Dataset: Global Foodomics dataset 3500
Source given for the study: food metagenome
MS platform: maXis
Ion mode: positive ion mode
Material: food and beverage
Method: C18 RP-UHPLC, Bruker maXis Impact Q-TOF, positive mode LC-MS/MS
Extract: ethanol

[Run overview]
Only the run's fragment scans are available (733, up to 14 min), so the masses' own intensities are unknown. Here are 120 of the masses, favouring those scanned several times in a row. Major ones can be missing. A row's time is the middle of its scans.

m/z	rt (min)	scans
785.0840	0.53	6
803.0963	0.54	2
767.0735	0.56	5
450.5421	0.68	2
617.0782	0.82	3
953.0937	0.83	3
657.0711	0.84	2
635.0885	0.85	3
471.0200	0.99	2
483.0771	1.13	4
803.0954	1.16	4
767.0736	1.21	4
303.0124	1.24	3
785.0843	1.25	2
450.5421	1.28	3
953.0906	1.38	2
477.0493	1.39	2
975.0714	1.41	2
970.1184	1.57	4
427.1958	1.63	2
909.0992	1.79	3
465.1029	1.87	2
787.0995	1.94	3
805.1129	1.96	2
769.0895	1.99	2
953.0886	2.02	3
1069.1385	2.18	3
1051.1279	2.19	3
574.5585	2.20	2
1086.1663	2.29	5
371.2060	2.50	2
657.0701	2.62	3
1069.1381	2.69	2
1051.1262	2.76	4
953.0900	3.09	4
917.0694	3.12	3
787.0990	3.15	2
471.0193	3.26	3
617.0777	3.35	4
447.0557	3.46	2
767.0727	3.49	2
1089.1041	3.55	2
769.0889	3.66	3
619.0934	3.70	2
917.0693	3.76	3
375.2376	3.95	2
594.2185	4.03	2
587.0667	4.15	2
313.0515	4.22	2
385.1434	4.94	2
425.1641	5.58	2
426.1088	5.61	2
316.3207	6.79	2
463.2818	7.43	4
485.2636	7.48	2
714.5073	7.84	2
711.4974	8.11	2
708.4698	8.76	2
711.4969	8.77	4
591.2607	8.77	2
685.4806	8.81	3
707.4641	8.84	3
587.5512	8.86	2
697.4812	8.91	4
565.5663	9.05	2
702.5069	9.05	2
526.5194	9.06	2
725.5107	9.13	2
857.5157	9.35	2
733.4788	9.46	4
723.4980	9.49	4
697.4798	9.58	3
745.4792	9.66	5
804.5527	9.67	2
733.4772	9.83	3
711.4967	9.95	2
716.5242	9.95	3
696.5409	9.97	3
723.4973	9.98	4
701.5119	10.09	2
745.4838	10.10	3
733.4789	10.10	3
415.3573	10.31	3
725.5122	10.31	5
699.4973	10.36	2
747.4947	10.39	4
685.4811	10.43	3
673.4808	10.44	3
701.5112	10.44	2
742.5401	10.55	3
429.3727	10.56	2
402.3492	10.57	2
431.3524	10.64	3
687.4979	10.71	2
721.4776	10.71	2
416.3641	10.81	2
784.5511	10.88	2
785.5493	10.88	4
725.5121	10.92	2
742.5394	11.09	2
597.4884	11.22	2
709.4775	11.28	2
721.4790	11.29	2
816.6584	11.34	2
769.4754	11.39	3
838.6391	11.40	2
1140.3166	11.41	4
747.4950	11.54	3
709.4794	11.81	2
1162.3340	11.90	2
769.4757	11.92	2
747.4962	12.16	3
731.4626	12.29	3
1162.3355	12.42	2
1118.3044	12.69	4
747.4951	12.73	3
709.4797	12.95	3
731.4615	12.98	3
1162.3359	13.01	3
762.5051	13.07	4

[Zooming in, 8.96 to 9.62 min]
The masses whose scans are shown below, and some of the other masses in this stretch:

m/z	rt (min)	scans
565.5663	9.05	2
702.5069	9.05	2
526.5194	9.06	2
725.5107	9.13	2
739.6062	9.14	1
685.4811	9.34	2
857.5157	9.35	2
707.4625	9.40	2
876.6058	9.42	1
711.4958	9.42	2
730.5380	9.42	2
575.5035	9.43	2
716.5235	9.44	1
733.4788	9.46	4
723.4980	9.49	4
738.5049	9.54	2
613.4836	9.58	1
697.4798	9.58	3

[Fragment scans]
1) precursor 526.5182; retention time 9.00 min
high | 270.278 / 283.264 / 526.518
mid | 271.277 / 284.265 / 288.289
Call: Tentative composition C33H68NO3+. This spectrum alone may not be enough to confirm it.
Annotated peaks:
- 270.278 C17H36NO+
- 283.264 C18H35O2+
- 288.289 C17H38NO2+
- 526.518 C33H68NO3+ (precursor)

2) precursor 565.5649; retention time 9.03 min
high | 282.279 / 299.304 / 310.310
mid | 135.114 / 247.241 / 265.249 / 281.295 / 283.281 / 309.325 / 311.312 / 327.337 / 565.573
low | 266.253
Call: [M+H]+ of C36H72N2O2; a weak lead is N-[2-(hexadecanoylamino)ethyl]octadecanamide, CCCCCCCCCCCCCCCCCC(=O)NCCNC(=O)CCCCCCCCCCCCCCC or something close to it. Likely class: Fatty Acyls.
Ranked candidates for C36H72N2O2 [M+H]+:
- N-[2-(hexadecanoylamino)ethyl]octadecanamide, CCCCCCCCCCCCCCCCCC(=O)NCCNC(=O)CCCCCCCCCCCCCCC, p=0.42
- other, p=0.58
Annotated peaks:
- 247.241 C18H31+
- 281.295 C18H37N2+
- 282.279 C18H36NO+
- 299.304 C18H39N2O+
- 309.325 C20H41N2+
- 310.310 C20H40NO+
- 327.337 C20H43N2O+

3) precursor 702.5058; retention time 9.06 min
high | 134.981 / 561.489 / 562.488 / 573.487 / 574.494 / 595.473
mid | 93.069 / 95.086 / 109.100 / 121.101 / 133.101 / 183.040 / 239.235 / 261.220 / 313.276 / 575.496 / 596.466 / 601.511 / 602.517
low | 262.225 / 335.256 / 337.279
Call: Lipid: PE 33:2 (C38H72NO8P, [M+H]+).
Annotated peaks:
- 93.069 C7H9+
- 95.086 C7H11+
- 109.100 C8H13+
- 121.101 C9H13+
- 133.101 C10H13+
- 183.040 C5H12O5P+
- 239.235 C16H31O+
- 261.220 C18H29O+
- 335.256 C21H35O3+
- 561.489 C36H65O4+
- 573.487 C37H65O4+
- 595.473 C35H66NO4P+•

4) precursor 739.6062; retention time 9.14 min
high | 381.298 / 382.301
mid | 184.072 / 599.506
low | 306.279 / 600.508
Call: Composition C42H84NaO8+; not identified further.

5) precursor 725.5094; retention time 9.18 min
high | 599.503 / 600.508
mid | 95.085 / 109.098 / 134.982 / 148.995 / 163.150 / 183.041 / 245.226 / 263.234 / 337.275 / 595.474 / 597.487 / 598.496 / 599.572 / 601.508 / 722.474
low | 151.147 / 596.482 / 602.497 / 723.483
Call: C41H74O8P+; most likely C41H73O8P as [M+H]+. No structure assigned.
Annotated peaks:
- 95.085 C7H11+
- 151.147 C11H19+
- 183.041 C5H12O5P+
- 245.226 C18H29+
- 263.234 C18H31O+
- 597.487 C39H65O4+
- 599.503 C39H67O4+

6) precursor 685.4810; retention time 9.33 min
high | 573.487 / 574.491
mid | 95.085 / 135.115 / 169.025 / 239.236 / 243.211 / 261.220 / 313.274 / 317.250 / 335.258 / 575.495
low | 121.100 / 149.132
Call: Likely CCC=CCC=CCC=CCCCCCCCC(=O)OC(COC(=O)CCCCCCCCCCCCCCC)COP(=O)(O)OC or a close isomer (C38H69O8P, [M+H]+).
Ranked candidates for C38H69O8P [M+H]+:
- CCC=CCC=CCC=CCCCCCCCC(=O)OC(COC(=O)CCCCCCCCCCCCCCC)COP(=O)(O)OC, p=0.25
- CCC=CCC=CCC=CCCCCCCCC(=O)OCC(COP(=O)(O)OC)OC(=O)CCCCCCCCCCCCCCC (in silico), p=0.03
- other, p=0.72
Annotated peaks:
- 95.085 C7H11+
- 121.100 C9H13+
- 149.132 C11H17+
- 169.025 C4H10O5P+
- 239.236 C16H31O+
- 243.211 C18H27+
- 261.220 C18H29O+
- 313.274 C19H37O3+
- 335.258 C21H35O3+
- 573.487 C37H65O4+

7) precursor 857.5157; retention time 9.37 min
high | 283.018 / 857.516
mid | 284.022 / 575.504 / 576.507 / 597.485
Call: C43H79NaO13P+; most likely C43H79O13P as [M+Na]+. No structure assigned. Likely class: Glycerophospholipids.
Annotated peaks:
- 575.504 C37H67O4+
- 857.516 C43H79NaO13P+ (precursor)

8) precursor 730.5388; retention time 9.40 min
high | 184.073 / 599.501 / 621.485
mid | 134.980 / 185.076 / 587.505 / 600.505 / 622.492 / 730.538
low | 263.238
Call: Level 3: PC 32:2 | C40H76NO8P | [M+H]+.
Annotated peaks:
- 184.073 C5H15NO4P+
- 599.501 C39H67O4+
- 622.492 C37H69NO4P+
- 730.538 C40H77NO8P+ (precursor)

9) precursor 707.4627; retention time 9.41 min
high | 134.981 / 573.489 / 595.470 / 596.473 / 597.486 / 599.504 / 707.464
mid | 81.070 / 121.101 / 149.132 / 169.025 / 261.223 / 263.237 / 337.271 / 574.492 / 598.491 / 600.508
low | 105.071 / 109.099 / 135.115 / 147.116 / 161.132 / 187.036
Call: Elutes with scan 6, and together they fit one molecule, C38H69O8P, as [M+H]+ there and [M+Na]+ here. The ion is then C38H69NaO8P+.

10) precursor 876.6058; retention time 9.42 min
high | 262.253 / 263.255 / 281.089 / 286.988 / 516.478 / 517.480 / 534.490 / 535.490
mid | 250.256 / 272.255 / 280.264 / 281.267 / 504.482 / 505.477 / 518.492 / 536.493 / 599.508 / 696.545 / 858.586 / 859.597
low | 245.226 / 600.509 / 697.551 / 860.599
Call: A weak lead: Hex2Cer 34:2;O3, C46H85NO14, [M+H]+.
Annotated peaks:
- 245.226 C18H29+
- 262.253 C18H32N+
- 272.255 C16H34NO2+
- 280.264 C18H34NO+
- 281.089 C13H15NO6+•
- 516.478 C34H62NO2+
- 518.492 C34H64NO2+
- 858.586 C46H84NO13+ (H2O lost)

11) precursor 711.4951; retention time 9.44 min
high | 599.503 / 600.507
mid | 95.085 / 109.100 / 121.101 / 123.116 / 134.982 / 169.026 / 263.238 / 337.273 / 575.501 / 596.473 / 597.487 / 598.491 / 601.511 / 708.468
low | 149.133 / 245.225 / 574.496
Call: CCCCCC=CCC=CCCCCCCCC(=O)OCC(COP(=O)(O)OC)OC(=O)CCCCCCCC=CCC=CCCCCC or a close isomer (C40H71O8P, [M+H]+). Likely class: Glycerophospholipids.
Ranked candidates for C40H71O8P [M+H]+:
- CCCCCC=CCC=CCCCCCCCC(=O)OCC(COP(=O)(O)OC)OC(=O)CCCCCCCC=CCC=CCCCCC, p=0.31
- CCC=CCC=CCC=CCCCCCCCCCC(=O)OC(COC(=O)CCCCCCCC=CCCCCCC)COP(=O)(O)OC, p=0.08
- other, p=0.61
Annotated peaks:
- 95.085 C7H11+
- 109.100 C8H13+
- 121.101 C9H13+
- 123.116 C9H15+
- 149.133 C11H17+
- 169.026 C4H10O5P+
- 245.225 C18H29+
- 337.273 C21H37O3+
- 575.501 C37H67O4+
- 597.487 C39H65O4+
- 599.503 C39H67O4+

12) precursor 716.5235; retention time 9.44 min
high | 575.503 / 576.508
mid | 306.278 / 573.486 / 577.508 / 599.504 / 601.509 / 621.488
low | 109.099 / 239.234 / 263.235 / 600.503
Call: Lipid: PE 34:2 (C39H74NO8P, [M+H]+).
Annotated peaks:
- 239.234 C16H31O+
- 263.235 C18H31O+
- 306.278 C20H36NO+
- 573.486 C37H65O4+
- 575.503 C37H67O4+

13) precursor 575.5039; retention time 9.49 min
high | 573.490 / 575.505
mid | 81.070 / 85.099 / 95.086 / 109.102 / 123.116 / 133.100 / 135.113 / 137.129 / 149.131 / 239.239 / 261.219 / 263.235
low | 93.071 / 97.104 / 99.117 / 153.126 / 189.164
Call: Tentative composition C37H67O4+.
Annotated peaks:
- 81.070 C6H9+
- 95.086 C7H11+
- 99.117 C7H15+
- 109.102 C8H13+
- 123.116 C9H15+
- 133.100 C10H13+
- 149.131 C11H17+
- 153.126 C10H17O+
- 189.164 C14H21+
- 261.219 C18H29O+
- 263.235 C18H31O+
- 575.505 C37H67O4+ (precursor)

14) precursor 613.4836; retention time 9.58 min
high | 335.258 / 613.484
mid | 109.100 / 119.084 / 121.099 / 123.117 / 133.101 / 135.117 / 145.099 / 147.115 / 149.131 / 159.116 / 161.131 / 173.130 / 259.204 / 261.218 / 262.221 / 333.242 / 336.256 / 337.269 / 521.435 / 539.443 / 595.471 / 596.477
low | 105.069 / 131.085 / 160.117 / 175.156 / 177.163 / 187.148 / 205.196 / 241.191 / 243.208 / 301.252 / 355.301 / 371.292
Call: C39H65O5+; most likely C39H64O5 as [M+H]+. No structure assigned. Likely class: Glycerolipids.
Annotated peaks:
- 105.069 C8H9+
- 109.100 C8H13+
- 119.084 C9H11+
- 123.117 C9H15+
- 131.085 C10H11+
- 133.101 C10H13+
- 135.117 C10H15+
- 145.099 C11H13+
- 147.115 C11H15+
- 149.131 C11H17+
- 159.116 C12H15+
- 161.131 C12H17+
- 177.163 C13H21+
- 187.148 C14H19+
- 205.196 C15H25+
- 259.204 C18H27O+
- 261.218 C18H29O+
- 301.252 C21H33O+
- 333.242 C21H33O3+
- 335.258 C21H35O3+
- 371.292 C25H39O2+
- 521.435 C36H57O2+ (C3H8O3 lost)
- 539.443 C36H59O3+ (C3H6O2 lost)
- 595.471 C39H63O4+ (H2O lost)
- 596.477 C39H64O4+•
- 613.484 C39H65O5+ (precursor)

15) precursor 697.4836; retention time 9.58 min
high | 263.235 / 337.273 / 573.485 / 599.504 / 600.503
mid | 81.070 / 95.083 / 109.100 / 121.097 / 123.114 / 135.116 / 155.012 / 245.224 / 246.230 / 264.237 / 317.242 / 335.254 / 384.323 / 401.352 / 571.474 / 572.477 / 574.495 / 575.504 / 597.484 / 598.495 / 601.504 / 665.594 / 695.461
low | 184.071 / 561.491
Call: C39H70O8P+; most likely C39H69O8P as [M+H]+. No structure assigned. Likely class: Glycerophospholipids.
Annotated peaks:
- 81.070 C6H9+
- 109.100 C8H13+
- 135.116 C10H15+
- 245.224 C18H29+
- 263.235 C18H31O+
- 335.254 C21H35O3+
- 337.273 C21H37O3+
- 573.485 C37H65O4+
- 574.495 C37H66O4+•
- 575.504 C37H67O4+
- 597.484 C39H65O4+
- 599.504 C39H67O4+ (H3PO4 lost)

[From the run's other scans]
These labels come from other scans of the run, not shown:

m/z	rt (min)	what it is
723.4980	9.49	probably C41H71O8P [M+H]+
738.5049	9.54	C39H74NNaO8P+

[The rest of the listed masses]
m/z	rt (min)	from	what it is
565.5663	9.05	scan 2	tentatively N-[2-(hexadecanoylamino)ethyl]octadecanamide or an isomer, C36H72N2O2 [M+H]+, usually a lab contaminant
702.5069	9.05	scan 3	PE 33:2, C38H72NO8P [M+H]+
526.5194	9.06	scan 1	tentatively C33H68NO3+
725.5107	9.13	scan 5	probably C41H73O8P [M+H]+
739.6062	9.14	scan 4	C42H84NaO8+
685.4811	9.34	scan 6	likely CCC=CCC=CCC=CCCCCCCCC(=O)OC(COC(=O)CCCCCCCCCCCCCCC)COP(=O)(O)OC or an isomer, C38H69O8P [M+H]+
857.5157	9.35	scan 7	probably C43H79O13P [M+Na]+
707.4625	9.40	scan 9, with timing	probably [M+Na]+ of the molecule that gives 685.4811 (C38H69O8P)
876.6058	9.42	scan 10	tentatively Hex2Cer 34:2;O3, C46H85NO14 [M+H]+
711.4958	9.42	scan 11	CCCCCC=CCC=CCCCCCCCC(=O)OCC(COP(=O)(O)OC)OC(=O)CCCCCCCC=CCC=CCCCCC or an isomer, C40H71O8P [M+H]+
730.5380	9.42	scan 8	PC 32:2, C40H76NO8P [M+H]+
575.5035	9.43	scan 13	tentatively C37H67O4+
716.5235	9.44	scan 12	PE 34:2, C39H74NO8P [M+H]+
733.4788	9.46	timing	probably [M+Na]+ of the molecule that gives 711.4958 (C40H71O8P)
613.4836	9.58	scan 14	probably C39H64O5 [M+H]+
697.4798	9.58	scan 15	probably C39H69O8P [M+H]+

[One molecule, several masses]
- At 9.34 min, 2 masses probably come from one molecule, likely CCC=CCC=CCC=CCCCCCCCC(=O)OC(COC(=O)CCCCCCCCCCCCCCC)COP(=O)(O)OC or an isomer (C38H69O8P): 685.4811 [M+H]+ and 707.4625 [M+Na]+.
- At 9.42 min, 2 masses probably come from one molecule, CCCCCC=CCC=CCCCCCCCC(=O)OCC(COP(=O)(O)OC)OC(=O)CCCCCCCC=CCC=CCCCCC or an isomer (C40H71O8P): 711.4958 [M+H]+ and 733.4788 [M+Na]+.